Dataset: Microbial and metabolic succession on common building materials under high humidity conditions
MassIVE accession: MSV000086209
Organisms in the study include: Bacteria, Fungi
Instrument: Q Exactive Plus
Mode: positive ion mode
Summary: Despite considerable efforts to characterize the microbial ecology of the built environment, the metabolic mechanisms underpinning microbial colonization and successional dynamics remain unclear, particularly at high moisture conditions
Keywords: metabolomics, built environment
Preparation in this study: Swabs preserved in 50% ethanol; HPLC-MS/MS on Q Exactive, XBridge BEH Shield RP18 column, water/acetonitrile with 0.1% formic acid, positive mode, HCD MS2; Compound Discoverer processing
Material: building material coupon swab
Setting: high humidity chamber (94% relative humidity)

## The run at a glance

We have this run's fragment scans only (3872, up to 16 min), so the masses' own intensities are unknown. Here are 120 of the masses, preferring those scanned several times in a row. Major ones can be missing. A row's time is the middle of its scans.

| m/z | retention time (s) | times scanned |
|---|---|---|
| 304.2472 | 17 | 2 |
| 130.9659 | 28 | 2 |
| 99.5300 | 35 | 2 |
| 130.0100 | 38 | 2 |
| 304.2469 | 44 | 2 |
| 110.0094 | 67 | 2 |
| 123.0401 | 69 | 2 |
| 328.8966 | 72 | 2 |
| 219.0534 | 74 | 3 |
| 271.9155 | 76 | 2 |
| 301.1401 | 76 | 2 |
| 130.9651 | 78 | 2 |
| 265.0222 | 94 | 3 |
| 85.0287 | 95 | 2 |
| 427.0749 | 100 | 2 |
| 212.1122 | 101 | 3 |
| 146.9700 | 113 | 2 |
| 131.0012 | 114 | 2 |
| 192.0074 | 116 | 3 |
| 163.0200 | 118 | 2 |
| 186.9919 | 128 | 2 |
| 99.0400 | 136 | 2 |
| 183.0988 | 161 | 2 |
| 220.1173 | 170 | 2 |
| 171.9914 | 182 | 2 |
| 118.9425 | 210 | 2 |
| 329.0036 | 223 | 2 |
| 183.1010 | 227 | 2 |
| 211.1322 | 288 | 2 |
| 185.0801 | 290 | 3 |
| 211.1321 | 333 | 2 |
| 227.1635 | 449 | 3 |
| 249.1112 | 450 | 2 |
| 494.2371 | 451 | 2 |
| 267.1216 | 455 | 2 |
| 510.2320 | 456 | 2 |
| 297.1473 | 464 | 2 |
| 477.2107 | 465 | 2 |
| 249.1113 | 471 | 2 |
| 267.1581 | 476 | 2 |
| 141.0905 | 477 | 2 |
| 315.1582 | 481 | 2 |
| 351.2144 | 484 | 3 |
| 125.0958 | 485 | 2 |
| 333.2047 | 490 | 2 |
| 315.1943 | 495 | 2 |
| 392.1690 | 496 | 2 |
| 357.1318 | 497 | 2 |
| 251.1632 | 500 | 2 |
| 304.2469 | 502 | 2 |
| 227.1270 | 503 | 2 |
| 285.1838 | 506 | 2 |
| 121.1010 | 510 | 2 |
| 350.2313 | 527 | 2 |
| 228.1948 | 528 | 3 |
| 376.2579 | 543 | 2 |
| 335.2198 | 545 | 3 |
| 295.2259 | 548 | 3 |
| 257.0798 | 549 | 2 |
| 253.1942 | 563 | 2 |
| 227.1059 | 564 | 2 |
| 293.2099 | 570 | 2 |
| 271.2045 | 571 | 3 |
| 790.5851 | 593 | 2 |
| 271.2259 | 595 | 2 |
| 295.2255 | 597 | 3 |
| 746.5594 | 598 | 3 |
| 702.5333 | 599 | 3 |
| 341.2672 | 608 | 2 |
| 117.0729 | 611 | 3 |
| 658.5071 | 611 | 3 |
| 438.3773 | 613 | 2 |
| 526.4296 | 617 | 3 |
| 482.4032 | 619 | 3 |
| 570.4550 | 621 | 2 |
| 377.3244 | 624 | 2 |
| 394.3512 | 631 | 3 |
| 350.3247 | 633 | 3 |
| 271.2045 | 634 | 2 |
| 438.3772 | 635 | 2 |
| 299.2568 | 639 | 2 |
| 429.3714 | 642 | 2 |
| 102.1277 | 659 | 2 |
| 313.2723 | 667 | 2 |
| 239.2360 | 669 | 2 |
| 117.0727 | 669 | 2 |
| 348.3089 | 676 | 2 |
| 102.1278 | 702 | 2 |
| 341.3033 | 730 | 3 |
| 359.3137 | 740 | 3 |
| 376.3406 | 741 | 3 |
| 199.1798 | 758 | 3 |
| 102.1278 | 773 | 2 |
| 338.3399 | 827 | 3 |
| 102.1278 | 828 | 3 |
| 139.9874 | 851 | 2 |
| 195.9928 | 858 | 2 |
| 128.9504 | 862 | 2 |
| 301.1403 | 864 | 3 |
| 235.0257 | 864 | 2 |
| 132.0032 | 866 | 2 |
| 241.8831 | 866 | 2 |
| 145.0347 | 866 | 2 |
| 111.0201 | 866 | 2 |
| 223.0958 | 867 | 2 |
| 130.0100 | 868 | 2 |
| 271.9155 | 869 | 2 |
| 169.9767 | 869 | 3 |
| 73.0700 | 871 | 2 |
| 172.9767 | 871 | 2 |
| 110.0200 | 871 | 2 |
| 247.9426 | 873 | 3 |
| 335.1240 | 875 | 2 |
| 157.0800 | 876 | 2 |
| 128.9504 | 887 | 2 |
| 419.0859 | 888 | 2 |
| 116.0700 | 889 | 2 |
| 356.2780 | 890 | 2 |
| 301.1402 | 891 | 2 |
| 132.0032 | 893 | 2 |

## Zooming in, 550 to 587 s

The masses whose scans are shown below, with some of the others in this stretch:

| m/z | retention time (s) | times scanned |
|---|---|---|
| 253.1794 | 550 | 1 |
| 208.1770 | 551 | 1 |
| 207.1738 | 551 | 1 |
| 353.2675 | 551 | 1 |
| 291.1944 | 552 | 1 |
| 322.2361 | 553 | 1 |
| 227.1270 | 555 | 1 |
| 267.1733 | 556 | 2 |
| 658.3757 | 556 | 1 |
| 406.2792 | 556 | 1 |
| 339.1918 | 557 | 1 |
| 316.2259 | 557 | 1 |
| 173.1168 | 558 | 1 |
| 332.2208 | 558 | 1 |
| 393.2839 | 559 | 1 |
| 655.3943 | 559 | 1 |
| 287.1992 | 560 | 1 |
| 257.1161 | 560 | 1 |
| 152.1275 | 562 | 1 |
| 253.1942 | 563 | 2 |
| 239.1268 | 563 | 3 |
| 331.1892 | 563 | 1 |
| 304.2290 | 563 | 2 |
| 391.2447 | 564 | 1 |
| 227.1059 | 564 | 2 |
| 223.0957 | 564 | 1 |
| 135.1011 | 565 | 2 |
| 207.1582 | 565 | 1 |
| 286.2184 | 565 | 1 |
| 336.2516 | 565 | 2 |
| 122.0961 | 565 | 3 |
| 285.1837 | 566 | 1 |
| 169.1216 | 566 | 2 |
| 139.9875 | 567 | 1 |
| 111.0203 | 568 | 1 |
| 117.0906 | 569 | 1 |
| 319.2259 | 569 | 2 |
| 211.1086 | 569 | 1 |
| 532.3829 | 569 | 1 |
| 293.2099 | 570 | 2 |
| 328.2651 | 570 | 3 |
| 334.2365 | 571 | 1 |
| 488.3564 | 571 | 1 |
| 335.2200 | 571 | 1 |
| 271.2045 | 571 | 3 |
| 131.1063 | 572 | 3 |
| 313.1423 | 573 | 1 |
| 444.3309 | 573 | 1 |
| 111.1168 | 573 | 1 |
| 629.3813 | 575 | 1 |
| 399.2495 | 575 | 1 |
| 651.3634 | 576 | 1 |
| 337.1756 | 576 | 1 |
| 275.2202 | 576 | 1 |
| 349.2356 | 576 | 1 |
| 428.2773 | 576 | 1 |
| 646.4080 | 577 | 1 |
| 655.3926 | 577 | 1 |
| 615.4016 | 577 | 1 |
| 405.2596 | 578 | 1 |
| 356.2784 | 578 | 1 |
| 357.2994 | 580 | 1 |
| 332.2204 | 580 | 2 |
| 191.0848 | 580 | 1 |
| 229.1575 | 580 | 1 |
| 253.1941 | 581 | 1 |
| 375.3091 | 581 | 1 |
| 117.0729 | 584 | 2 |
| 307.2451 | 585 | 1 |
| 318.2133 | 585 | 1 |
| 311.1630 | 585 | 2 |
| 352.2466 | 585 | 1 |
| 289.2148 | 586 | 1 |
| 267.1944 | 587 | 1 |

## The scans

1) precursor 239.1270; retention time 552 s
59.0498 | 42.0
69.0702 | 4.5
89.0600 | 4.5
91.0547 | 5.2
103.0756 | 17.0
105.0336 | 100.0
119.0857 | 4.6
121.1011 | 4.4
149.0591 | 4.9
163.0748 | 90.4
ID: Likely formula C13H18O4 ([M+H]+, ion C13H19O4+). Estimated probability 0.97.
Fragment ions: 59.0498 C3H7O+ | 69.0702 C5H9+ | 89.0600 C4H9O2+ | 91.0547 C7H7+ | 103.0756 C5H11O2+ | 105.0336 C7H5O+ | 119.0857 C9H11+ | 121.1011 C9H13+ | 149.0591 C9H9O2+ (C4H10O2 lost) | 163.0748 C10H11O2+ (C3H8O2 lost)
Possible structures for C13H18O4 [M+H]+ (probability): 14% 2-[2-(2-methoxyethoxy)ethoxy]-1-phenylethanone, COCCOCCOCC(=O)c1ccccc1 | 9% 1-(2-hydroxypropoxy)propan-2-yl benzoate, CC(O)COCC(C)OC(=O)c1ccccc1 | 77% not listed

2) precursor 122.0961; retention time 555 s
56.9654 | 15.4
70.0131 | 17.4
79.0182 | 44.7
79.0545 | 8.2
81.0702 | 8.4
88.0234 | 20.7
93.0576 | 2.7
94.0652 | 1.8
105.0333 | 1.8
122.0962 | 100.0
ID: Ion formula C8H12N+; adduct and structure open. A better scan would help confirm this.

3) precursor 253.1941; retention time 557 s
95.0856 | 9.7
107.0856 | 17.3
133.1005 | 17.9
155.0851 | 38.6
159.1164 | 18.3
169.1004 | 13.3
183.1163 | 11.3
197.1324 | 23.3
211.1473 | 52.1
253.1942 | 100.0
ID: Ion formula C19H25+; adduct and structure open. Estimated probability 1.00.
Fragment ions: 95.0856 C7H11+ | 107.0856 C8H11+ | 133.1005 C10H13+ | 155.0851 C12H11+ (C7H14 lost) | 159.1164 C12H15+ (C7H10 lost) | 169.1004 C13H13+ (C6H12 lost) | 183.1163 C14H15+ (C5H10 lost) | 197.1324 C15H17+ (C4H8 lost) | 211.1473 C16H19+ (C3H6 lost) | 253.1942 C19H25+ precursor

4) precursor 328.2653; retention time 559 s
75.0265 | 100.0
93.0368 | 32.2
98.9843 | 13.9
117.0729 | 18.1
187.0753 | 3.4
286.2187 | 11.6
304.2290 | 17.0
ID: Mass differences fit C3H6 to 286.2187. Ranked ion formulas (unconfirmed): C19H38NOS+, score 0.48. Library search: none.

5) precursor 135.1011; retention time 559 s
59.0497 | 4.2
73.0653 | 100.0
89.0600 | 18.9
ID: Ion formula C6H15O3+; adduct and structure open. Estimated probability 1.00. Class: Organooxygen compounds.
Fragment ions: 59.0497 C3H7O+ (C3H8O2 lost) | 73.0653 C4H9O+ (C2H6O2 lost) | 89.0600 C4H9O2+ (C2H6O lost)

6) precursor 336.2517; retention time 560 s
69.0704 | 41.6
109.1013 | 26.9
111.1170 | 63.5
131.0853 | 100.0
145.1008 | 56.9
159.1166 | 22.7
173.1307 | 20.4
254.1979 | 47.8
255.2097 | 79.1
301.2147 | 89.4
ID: Likely formula C20H30O3 ([M+NH4]+, ion C20H34NO3+). Estimated probability 0.97.
Fragment ions: 69.0704 C5H9+ | 109.1013 C8H13+ | 111.1170 C8H15+ | 131.0853 C10H11+ | 145.1008 C11H13+ | 159.1166 C12H15+ | 255.2097 C19H27+ | 301.2147 C20H29O2+ (H2O + NH3 lost)

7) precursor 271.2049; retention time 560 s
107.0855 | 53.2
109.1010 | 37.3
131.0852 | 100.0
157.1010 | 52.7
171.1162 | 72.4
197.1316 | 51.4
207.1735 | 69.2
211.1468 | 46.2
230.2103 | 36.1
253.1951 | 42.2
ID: Ion formula C19H27O+; adduct and structure open. Estimated probability 1.00. Class: Prenol lipids.
Fragment ions: 107.0855 C8H11+ | 109.1010 C8H13+ | 131.0852 C10H11+ | 157.1010 C12H13+ | 171.1162 C13H15+ | 197.1316 C15H17+ (C4H10O lost) | 207.1735 C14H23O+ (C5H4 lost) | 253.1951 C19H25+ (H2O lost)

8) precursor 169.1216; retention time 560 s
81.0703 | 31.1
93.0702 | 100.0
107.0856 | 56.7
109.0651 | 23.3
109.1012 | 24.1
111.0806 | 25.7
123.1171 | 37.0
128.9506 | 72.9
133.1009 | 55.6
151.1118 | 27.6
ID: Likely formula C10H16O2 ([M+H]+, ion C10H17O2+). Estimated probability 0.96.
Fragment ions: 81.0703 C6H9+ (C4H8O2 lost) | 93.0702 C7H9+ (C3H8O2 lost) | 107.0856 C8H11+ (C2H6O2 lost) | 109.0651 C7H9O+ (C3H8O lost) | 109.1012 C8H13+ (C2H4O2 lost) | 111.0806 C7H11O+ (C3H6O lost) | 123.1171 C9H15+ (CH2O2 lost) | 133.1009 C10H13+ (2 H2O lost) | 151.1118 C10H15O+ (H2O lost)

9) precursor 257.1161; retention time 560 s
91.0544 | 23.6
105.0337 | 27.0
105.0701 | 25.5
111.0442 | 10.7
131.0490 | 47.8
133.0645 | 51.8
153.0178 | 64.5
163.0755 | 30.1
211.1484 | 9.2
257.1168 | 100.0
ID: Likely formula C16H16O3 ([M+H]+, ion C16H17O3+). Estimated probability 0.94.
Fragment ions: 91.0544 C7H7+ | 105.0337 C7H5O+ | 105.0701 C8H9+ | 111.0442 C6H7O2+ | 131.0490 C9H7O+ | 133.0645 C9H9O+ | 163.0755 C10H11O2+ (C6H6O lost) | 257.1168 C16H17O3+ precursor
Possible structures for C16H16O3 [M+H]+ (probability): 19% COc1cc(C2Oc3ccccc3C2C)ccc1O | 8% 4-[(E)-3-(4-hydroxyphenyl)prop-2-enyl]-2-methoxyphenol, COc1cc(CC=Cc2ccc(O)cc2)ccc1O | 73% not listed

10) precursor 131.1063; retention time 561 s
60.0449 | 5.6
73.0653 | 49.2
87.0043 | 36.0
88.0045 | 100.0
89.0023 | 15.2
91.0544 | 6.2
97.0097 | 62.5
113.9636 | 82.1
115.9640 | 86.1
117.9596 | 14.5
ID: Likely formula C7H14O2 ([M+H]+, ion C7H15O2+). Much of the strong signal is not assigned to this ion.

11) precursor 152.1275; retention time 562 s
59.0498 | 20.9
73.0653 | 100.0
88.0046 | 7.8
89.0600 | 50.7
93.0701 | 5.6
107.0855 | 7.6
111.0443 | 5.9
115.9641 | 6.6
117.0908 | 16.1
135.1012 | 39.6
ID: [M+NH4]+ of C6H14O3; a weak lead is 2-(2-Ethoxyethoxy)ethanol, CCOCCOCCO or something close to it. Estimated probability 0.51.
Fragment ions: 59.0498 C3H7O+ | 73.0653 C4H9O+ | 89.0600 C4H9O2+ | 117.0908 C6H13O2+ (H2O + NH3 lost) | 135.1012 C6H15O3+ (NH3 lost)
Possible structures for C6H14O3 [M+NH4]+ (probability): 49% 2-(2-Ethoxyethoxy)ethanol, CCOCCOCCO | 51% not listed

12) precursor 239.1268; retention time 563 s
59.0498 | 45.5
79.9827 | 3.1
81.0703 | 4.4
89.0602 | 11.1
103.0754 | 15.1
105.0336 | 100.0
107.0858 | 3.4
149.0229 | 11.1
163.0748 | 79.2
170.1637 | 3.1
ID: Likely formula C13H18O4 ([M+H]+, ion C13H19O4+). Estimated probability 0.99.
Fragment ions: 59.0498 C3H7O+ | 81.0703 C6H9+ | 89.0602 C4H9O2+ | 103.0754 C5H11O2+ | 105.0336 C7H5O+ | 163.0748 C10H11O2+ (C3H8O2 lost)
Possible structures for C13H18O4 [M+H]+ (probability): 14% 2-[2-(2-methoxyethoxy)ethoxy]-1-phenylethanone, COCCOCCOCC(=O)c1ccccc1 | 9% 1-(2-hydroxypropoxy)propan-2-yl benzoate, CC(O)COCC(C)OC(=O)c1ccccc1 | 77% not listed

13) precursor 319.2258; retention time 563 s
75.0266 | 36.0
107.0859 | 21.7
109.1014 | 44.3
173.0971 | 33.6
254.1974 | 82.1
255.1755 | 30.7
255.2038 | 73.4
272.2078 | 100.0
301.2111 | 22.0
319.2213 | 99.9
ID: Appears at about the same time as scan 6, and together they fit one molecule, C20H30O3, as [M+NH4]+ there and [M+H]+ here. So this ion is probably C20H31O3+.

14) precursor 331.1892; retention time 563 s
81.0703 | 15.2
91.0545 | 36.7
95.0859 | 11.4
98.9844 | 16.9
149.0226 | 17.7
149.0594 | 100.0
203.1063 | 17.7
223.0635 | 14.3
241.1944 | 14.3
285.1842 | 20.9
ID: Likely formula C20H26O4 ([M+H]+, ion C20H27O4+). Estimated probability 0.76.
Fragment ions: 81.0703 C6H9+ | 91.0545 C7H7+ | 95.0859 C7H11+ | 149.0226 C8H5O3+ | 149.0594 C9H9O2+ | 203.1063 C13H15O2+ | 241.1944 C18H25+ (C2H2O4 lost) | 285.1842 C19H25O2+ (CH2O2 lost)

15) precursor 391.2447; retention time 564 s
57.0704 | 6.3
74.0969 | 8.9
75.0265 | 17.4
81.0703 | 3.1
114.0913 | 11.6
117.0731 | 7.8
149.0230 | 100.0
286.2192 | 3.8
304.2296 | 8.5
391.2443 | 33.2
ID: Tentative composition C21H36NaO5+. Estimated probability 0.53.
Fragment ions: 57.0704 C4H9+ | 149.0230 C8H5O3+ | 391.2443 C21H36NaO5+ precursor

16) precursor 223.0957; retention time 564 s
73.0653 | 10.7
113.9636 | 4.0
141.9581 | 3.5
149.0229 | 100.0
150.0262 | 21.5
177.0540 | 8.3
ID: Likely Diethyl phthalate, CCOC(=O)c1ccccc1C(=O)OCC or a close isomer (C12H14O4, [M+H]+). Estimated probability 0.71.
Fragment ions: 73.0653 C4H9O+ | 149.0229 C8H5O3+ (C4H10O lost) | 177.0540 C10H9O3+ (C2H6O lost)
Possible structures for C12H14O4 [M+H]+ (probability): 42% Diethyl phthalate, CCOC(=O)c1ccccc1C(=O)OCC | 58% not listed

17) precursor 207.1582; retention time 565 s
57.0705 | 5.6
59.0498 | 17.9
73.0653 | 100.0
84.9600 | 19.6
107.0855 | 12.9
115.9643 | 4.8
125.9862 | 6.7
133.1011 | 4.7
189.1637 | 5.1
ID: Likely formula C10H22O4 ([M+H]+, ion C10H23O4+). Estimated probability 0.95.
Fragment ions: 57.0705 C4H9+ | 59.0498 C3H7O+ | 73.0653 C4H9O+ | 107.0855 C8H11+
Possible structures for C10H22O4 [M+H]+ (probability): 44% COCC(C)OCC(C)OCC(C)O | 4% 2-[2-(2-methoxypropoxy)propoxy]propan-1-ol, COC(C)COC(C)COC(C)CO | 52% not listed

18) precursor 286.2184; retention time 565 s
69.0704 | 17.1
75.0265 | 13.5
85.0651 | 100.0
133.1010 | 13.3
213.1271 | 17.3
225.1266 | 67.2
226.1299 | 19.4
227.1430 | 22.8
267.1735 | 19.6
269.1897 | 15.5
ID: Low-mass fragments fit 85.0651 C5H9O+, 69.0704 C5H9+. Formula: undetermined. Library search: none.

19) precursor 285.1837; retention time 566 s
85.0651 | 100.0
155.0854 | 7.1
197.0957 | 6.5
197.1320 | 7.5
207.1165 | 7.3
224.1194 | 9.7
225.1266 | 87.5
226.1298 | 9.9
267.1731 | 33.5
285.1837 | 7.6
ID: Ion formula C19H25O2+; adduct and structure open. Estimated probability 1.00.
Fragment ions: 85.0651 C5H9O+ | 155.0854 C12H11+ | 197.0957 C14H13O+ (C5H12O lost) | 197.1320 C15H17+ (C4H8O2 lost) | 207.1165 C16H15+ | 225.1266 C16H17O+ (C3H8O lost) | 267.1731 C19H23O+ (H2O lost) | 285.1837 C19H25O2+ precursor

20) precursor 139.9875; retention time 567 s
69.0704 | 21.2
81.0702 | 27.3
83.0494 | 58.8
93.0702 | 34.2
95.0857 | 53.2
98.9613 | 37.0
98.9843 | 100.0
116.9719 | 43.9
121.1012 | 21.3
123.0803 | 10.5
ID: Formula: undetermined. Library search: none.

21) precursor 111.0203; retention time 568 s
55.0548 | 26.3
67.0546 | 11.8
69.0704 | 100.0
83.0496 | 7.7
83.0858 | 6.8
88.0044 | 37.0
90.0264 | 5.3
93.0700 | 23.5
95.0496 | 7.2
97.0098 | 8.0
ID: Tentative composition C4H8KO+. This ion alone may not settle the call. Much of the strong signal is not assigned to this ion.

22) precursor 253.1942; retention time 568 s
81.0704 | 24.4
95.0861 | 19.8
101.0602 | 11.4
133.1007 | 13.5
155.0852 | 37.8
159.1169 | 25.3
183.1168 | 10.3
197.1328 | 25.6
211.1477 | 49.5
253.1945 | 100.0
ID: Ion formula C19H25+; adduct and structure open. Estimated probability 1.00.
Fragment ions: 81.0704 C6H9+ | 95.0861 C7H11+ | 133.1007 C10H13+ | 155.0852 C12H11+ (C7H14 lost) | 159.1169 C12H15+ (C7H10 lost) | 183.1168 C14H15+ (C5H10 lost) | 197.1328 C15H17+ (C4H8 lost) | 211.1477 C16H19+ (C3H6 lost) | 253.1945 C19H25+ precursor

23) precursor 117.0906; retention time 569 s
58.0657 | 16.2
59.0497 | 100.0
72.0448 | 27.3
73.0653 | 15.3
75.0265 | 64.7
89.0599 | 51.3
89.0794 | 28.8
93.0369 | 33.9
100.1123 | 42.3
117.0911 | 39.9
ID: Tentative composition C6H13O2+. Much of the strong signal is not assigned to this ion.

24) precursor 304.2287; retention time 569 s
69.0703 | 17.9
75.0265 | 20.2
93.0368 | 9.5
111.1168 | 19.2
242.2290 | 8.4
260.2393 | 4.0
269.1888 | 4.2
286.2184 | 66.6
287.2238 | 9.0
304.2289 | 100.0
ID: Mass differences fit H2O to 286.2184. Ranked ion formulas (unconfirmed): C16H34NO2S+, score 0.56. The first would be C16H33NO2S as [M+H]+. Assuming C16H34NO2S+: assigned product ions: 286.2184 C16H32NOS+, 260.2393 C15H34NS+, 111.1168 C8H15+, 93.0368 C3H9OS+, 75.0265 C3H7S+, 69.0703 C5H9+. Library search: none.

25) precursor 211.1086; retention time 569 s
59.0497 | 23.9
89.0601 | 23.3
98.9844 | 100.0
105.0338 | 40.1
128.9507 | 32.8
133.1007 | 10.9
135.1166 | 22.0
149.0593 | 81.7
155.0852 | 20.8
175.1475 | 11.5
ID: Likely formula C8H19O4P ([M+H]+, ion C8H20O4P+). Much of the strong signal is not assigned to this ion.

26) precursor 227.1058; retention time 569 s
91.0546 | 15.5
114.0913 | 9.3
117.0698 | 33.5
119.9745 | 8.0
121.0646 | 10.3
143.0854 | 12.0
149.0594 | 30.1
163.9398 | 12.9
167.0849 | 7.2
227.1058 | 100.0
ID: Ion formula C15H15O2+; adduct and structure open. Estimated probability 1.00.
Fragment ions: 91.0546 C7H7+ | 117.0698 C9H9+ | 121.0646 C8H9O+ | 143.0854 C11H11+ (C4H4O2 lost) | 149.0594 C9H9O2+ (C6H6 lost) | 167.0849 C13H11+ (C2H4O2 lost) | 227.1058 C15H15O2+ precursor

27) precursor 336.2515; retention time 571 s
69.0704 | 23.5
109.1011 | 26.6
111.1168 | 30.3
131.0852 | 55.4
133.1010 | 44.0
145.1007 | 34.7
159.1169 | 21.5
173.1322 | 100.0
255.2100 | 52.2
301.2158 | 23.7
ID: Ion formula C20H34NO3+; adduct and structure open. Estimated probability 1.00.
Fragment ions: 69.0704 C5H9+ | 109.1011 C8H13+ | 111.1168 C8H15+ | 131.0852 C10H11+ | 133.1010 C10H13+ | 145.1007 C11H13+ | 159.1169 C12H15+ | 173.1322 C13H17+ | 255.2100 C19H27+ | 301.2158 C20H29O2+ (H2O + NH3 lost)

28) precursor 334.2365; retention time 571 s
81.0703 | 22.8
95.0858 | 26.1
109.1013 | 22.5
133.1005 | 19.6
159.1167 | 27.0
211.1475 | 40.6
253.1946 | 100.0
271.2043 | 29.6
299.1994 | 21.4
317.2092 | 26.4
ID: Likely formula C20H28O3 ([M+NH4]+, ion C20H32NO3+). Estimated probability 0.97.
Fragment ions: 81.0703 C6H9+ | 95.0858 C7H11+ | 109.1013 C8H13+ | 133.1005 C10H13+ | 159.1167 C12H15+ | 253.1946 C19H25+ | 271.2043 C19H27O+ (CH5NO2 lost) | 299.1994 C20H27O2+ (H2O + NH3 lost)
Possible structures for C20H28O3 [M+NH4]+ (probability): 8% CC(C)(O)c1ccc2c(c1)CCC1C(C)(C(=O)O)CCCC21C | 7% CC(C)c1ccc2c(c1)C(O)CC1C(C)(C(=O)O)CCCC21C | 3% Majusanic acid E, CC(CO)c1ccc2c(c1)CCC1C(C)(C(=O)O)CCCC21C | 82% not listed

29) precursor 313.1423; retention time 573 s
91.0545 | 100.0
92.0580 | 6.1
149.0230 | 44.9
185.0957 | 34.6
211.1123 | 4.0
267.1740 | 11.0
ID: Ion formula C19H21O4+; adduct and structure open. Estimated probability 1.00.
Fragment ions: 91.0545 C7H7+ | 149.0230 C8H5O3+ | 185.0957 C13H13O+ | 211.1123 C15H15O+

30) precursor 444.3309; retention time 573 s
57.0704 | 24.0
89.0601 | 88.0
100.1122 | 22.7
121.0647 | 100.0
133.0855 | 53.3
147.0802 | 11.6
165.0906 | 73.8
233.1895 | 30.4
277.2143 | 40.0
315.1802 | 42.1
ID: Ion formula C24H46NO6+; adduct and structure open. Estimated probability 1.00. Class: Benzene and substituted derivatives.
Fragment ions: 57.0704 C4H9+ | 121.0647 C8H9O+ | 147.0802 C10H11O+ | 165.0906 C10H13O2+ | 233.1895 C16H25O+ | 315.1802 C16H27O6+

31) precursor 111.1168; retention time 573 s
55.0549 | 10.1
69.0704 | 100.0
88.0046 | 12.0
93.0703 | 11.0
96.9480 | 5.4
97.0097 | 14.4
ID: Ion formula C8H15+; adduct and structure open. Estimated probability 1.00.
Fragment ions: 55.0549 C4H7+ (C4H8 lost) | 69.0704 C5H9+ (C3H6 lost)

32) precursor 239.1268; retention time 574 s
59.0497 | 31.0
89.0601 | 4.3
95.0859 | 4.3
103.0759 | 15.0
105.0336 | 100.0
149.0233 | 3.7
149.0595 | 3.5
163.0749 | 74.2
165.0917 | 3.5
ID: Likely formula C13H18O4 ([M+H]+, ion C13H19O4+). Estimated probability 0.99.
Fragment ions: 59.0497 C3H7O+ | 89.0601 C4H9O2+ | 95.0859 C7H11+ | 103.0759 C5H11O2+ | 105.0336 C7H5O+ | 163.0749 C10H11O2+ (C3H8O2 lost)
Possible structures for C13H18O4 [M+H]+ (probability): 14% 2-[2-(2-methoxyethoxy)ethoxy]-1-phenylethanone, COCCOCCOCC(=O)c1ccccc1 | 9% 1-(2-hydroxypropoxy)propan-2-yl benzoate, CC(O)COCC(C)OC(=O)c1ccccc1 | 77% not listed

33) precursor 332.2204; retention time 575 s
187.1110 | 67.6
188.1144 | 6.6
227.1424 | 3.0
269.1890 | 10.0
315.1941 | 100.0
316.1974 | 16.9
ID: Ion formula C20H30NO3+; adduct and structure open. Estimated probability 0.98.
Fragment ions: 187.1110 C13H15O+ | 269.1890 C19H25O+ (CH5NO2 lost) | 315.1941 C20H27O3+ (NH3 lost)

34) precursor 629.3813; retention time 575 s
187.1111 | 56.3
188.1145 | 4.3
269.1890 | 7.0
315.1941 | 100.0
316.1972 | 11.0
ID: Ion formula C40H53O6+; adduct and structure open. Estimated probability 0.96.
Fragment ions: 187.1111 C13H15O+ | 269.1890 C19H25O+ | 315.1941 C20H27O3+

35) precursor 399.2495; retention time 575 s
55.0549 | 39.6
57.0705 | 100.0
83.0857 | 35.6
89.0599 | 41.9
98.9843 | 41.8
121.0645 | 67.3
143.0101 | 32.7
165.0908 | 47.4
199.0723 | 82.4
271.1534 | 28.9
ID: [M+H]+ of C18H39O7P. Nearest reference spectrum Tri(butoxyethyl)phosphate, C(CC)COCCOP(=O)(OCCOCCCC)OCCOCCCC; the fit is partial, so an isomer is as likely.
Fragment ions: 55.0549 C4H7+ | 57.0705 C4H9+ | 83.0857 C6H11+ | 98.9843 H4O4P+ | 143.0101 C2H8O5P+ | 199.0723 C6H16O5P+

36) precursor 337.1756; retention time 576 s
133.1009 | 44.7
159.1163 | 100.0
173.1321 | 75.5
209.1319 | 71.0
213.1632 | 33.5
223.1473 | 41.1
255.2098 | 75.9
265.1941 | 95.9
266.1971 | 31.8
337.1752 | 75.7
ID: Tentatively CC(C)c1ccc2c(c1)C(=O)CC1C(C)(C(=O)O)CCCC21C (C20H26O3, [M+Na]+). Estimated probability 0.61. Class: Prenol lipids. This ion alone may not settle the call.
Fragment ions: 133.1009 C10H13+ | 159.1163 C12H15+ | 173.1321 C13H17+ | 209.1319 C16H17+ | 213.1632 C16H21+ | 223.1473 C17H19+ | 337.1752 C20H26NaO3+ precursor

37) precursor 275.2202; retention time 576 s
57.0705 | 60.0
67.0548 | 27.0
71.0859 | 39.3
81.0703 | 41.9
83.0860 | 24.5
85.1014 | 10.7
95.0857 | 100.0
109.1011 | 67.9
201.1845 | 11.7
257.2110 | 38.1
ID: Lipid MG 12:0 (C15H30O4, [M+H]+); chains and positions are not fixed. Estimated probability 0.92.
Fragment ions: 57.0705 C4H9+ | 67.0548 C5H7+ | 71.0859 C5H11+ | 81.0703 C6H9+ | 83.0860 C6H11+ | 85.1014 C6H13+ | 95.0857 C7H11+ | 109.1011 C8H13+ | 201.1845 C12H25O2+ (C3H6O2 lost) | 257.2110 C15H29O3+ (H2O lost)

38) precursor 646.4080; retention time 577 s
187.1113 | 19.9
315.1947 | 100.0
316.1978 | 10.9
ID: Likely CC(C)c1ccc2c(c1)C(=O)CC1C(C)(C(=O)O)CCCC21C or a close isomer (C20H26O3, [2M+NH4]+). This ion alone may not settle the call. Estimated probability 0.71.
Fragment ions: 187.1113 C13H15O+ | 315.1947 C20H27O3+

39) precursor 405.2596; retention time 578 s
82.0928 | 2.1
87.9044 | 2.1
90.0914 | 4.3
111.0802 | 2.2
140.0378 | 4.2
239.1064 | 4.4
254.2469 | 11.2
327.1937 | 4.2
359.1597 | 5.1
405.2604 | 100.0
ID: Low-mass fragments fit 111.0802 C7H11O+, 90.0914 C4H12NO+. Formula: undetermined. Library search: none.

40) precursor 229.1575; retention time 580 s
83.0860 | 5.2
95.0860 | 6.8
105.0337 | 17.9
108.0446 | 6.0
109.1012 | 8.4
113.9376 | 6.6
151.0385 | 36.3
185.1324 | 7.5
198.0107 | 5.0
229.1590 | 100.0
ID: Ion formula C16H21O+; adduct and structure open. A better scan would help confirm this.

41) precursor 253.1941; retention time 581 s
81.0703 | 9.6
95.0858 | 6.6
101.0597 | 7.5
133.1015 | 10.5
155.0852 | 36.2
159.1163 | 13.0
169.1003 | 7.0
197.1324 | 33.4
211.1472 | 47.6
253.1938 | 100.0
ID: Ion formula C19H25+; adduct and structure open. Estimated probability 1.00.
Fragment ions: 81.0703 C6H9+ | 95.0858 C7H11+ | 133.1015 C10H13+ | 155.0852 C12H11+ (C7H14 lost) | 159.1163 C12H15+ (C7H10 lost) | 169.1003 C13H13+ (C6H12 lost) | 197.1324 C15H17+ (C4H8 lost) | 211.1472 C16H19+ (C3H6 lost) | 253.1938 C19H25+ precursor

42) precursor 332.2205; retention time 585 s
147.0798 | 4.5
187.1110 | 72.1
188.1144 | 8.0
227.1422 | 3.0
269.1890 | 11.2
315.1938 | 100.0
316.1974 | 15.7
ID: Comes out with scan 38, and the two masses fit one molecule, C20H26O3, as [2M+NH4]+ there and [M+NH4]+ here. The ion is then C20H30NO3+.
Fragment ions: 147.0798 C10H11O+ | 187.1110 C13H15O+ | 269.1890 C19H25O+ (CH5NO2 lost) | 315.1938 C20H27O3+ (NH3 lost)

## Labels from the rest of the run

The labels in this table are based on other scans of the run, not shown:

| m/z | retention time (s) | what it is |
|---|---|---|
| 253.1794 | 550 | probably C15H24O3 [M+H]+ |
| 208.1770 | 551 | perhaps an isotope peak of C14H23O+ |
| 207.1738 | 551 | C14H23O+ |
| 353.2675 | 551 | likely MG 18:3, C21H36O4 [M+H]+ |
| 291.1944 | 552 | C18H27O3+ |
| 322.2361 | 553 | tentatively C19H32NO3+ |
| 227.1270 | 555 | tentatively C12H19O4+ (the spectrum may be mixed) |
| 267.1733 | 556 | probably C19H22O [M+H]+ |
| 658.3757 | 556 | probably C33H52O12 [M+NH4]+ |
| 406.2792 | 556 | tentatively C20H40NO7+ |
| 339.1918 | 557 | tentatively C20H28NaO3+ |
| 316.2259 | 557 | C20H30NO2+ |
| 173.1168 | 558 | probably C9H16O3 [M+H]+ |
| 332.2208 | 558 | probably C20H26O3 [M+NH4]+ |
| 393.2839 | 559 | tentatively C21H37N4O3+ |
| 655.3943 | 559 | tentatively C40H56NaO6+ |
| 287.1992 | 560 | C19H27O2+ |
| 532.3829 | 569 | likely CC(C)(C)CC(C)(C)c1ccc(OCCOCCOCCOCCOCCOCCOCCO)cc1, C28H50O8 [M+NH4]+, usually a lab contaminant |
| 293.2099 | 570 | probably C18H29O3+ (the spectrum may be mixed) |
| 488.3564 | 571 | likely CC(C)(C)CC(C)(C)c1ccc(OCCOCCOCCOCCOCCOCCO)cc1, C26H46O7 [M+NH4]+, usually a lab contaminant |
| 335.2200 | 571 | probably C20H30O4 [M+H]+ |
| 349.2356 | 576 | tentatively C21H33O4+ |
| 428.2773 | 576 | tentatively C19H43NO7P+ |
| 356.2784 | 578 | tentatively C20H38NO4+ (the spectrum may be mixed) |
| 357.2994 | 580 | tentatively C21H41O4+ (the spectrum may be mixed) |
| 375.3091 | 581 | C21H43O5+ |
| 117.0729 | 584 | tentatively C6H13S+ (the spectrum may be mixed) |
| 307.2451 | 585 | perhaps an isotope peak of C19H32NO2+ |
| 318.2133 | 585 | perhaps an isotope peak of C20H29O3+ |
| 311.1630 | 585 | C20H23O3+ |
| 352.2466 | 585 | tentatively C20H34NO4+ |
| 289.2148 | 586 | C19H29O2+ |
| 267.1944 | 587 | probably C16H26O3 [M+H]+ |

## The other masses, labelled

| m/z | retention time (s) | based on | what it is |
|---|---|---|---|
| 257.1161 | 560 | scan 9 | probably C16H16O3 [M+H]+ |
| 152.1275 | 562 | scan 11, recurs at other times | tentatively 2-(2-Ethoxyethoxy)ethanol or an isomer, C6H14O3 [M+NH4]+, usually a lab contaminant (perhaps background, or a peak's tail) |
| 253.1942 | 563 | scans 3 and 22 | C19H25+ |
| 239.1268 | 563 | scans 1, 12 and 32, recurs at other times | probably C13H18O4 [M+H]+ (perhaps background, or a peak's tail) |
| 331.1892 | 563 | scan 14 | probably C20H26O4 [M+H]+ |
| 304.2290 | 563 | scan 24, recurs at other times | unknown (perhaps background, or a peak's tail) |
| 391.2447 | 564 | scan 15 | tentatively C21H36NaO5+ |
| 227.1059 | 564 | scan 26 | C15H15O2+ |
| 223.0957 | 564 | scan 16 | likely Diethyl phthalate or an isomer, C12H14O4 [M+H]+, usually a lab contaminant |
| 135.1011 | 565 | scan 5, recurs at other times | C6H15O3+ (perhaps background, or a peak's tail) |
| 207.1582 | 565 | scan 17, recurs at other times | probably C10H22O4 [M+H]+ (perhaps background, or a peak's tail) |
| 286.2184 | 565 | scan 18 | unknown |
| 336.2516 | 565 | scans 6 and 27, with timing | probably [M+NH4]+ of the molecule that gives 319.2259 (C20H30O3) |
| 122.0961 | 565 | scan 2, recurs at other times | probably C8H12N+ (perhaps background, or a peak's tail) |
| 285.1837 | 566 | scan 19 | C19H25O2+ |
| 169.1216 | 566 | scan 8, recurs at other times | probably C10H16O2 [M+H]+ (perhaps background, or a peak's tail) |
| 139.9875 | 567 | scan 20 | unknown |
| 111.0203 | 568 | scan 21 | tentatively C4H8KO+ (the spectrum may be mixed) |
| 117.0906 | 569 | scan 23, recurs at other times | tentatively C6H13O2+ (the spectrum may be mixed) (perhaps background, or a peak's tail) |
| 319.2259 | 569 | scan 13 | probably C20H30O3 [M+H]+ |
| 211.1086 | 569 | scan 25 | probably C8H19O4P [M+H]+ (the spectrum may be mixed) |
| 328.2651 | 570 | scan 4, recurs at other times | unknown (perhaps background, or a peak's tail) |
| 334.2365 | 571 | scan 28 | probably C20H28O3 [M+NH4]+ |
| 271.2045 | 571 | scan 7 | C19H27O+ |
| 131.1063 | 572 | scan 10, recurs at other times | probably C7H14O2 [M+H]+ (the spectrum may be mixed) (perhaps background, or a peak's tail) |
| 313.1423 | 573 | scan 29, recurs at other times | C19H21O4+ (perhaps background, or a peak's tail) |
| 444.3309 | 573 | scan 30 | C24H46NO6+ |
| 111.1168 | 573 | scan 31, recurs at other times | C8H15+ (perhaps background, or a peak's tail) |
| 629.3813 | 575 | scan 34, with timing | probably [2M+H]+ of the molecule that gives 646.4080 (likely CC(C)c1ccc2c(c1)C(=O)CC1C(C)(C(=O)O)CCCC21C or an isomer) |
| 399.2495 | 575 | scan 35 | tentatively Tri(butoxyethyl)phosphate or an isomer, C18H39O7P [M+H]+, usually a lab contaminant |
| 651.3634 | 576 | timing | probably [2M+Na]+ of the molecule that gives 646.4080 (likely CC(C)c1ccc2c(c1)C(=O)CC1C(C)(C(=O)O)CCCC21C or an isomer) |
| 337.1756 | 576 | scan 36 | tentatively CC(C)c1ccc2c(c1)C(=O)CC1C(C)(C(=O)O)CCCC21C, C20H26O3 [M+Na]+ |
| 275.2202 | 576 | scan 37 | MG 12:0, C15H30O4 [M+H]+ |
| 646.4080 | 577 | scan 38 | likely CC(C)c1ccc2c(c1)C(=O)CC1C(C)(C(=O)O)CCCC21C or an isomer, C20H26O3 [2M+NH4]+ |
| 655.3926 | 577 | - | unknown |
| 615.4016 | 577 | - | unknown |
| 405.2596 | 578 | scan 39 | unknown |
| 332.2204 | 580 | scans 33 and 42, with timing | probably [M+NH4]+ of the molecule that gives 646.4080 (likely CC(C)c1ccc2c(c1)C(=O)CC1C(C)(C(=O)O)CCCC21C or an isomer) |
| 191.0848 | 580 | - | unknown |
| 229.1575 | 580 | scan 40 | probably C16H21O+ |
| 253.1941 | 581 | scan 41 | C19H25+ |

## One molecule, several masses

- At 569 s, 2 masses probably come from one molecule, C20H30O3: 319.2259 [M+H]+ and 336.2516 [M+NH4]+.
- At 577 s, 4 masses probably come from one molecule, likely CC(C)c1ccc2c(c1)C(=O)CC1C(C)(C(=O)O)CCCC21C or an isomer (C20H26O3): 646.4080 [2M+NH4]+, 332.2204 [M+NH4]+, 629.3813 [2M+H]+ and 651.3634 [2M+Na]+.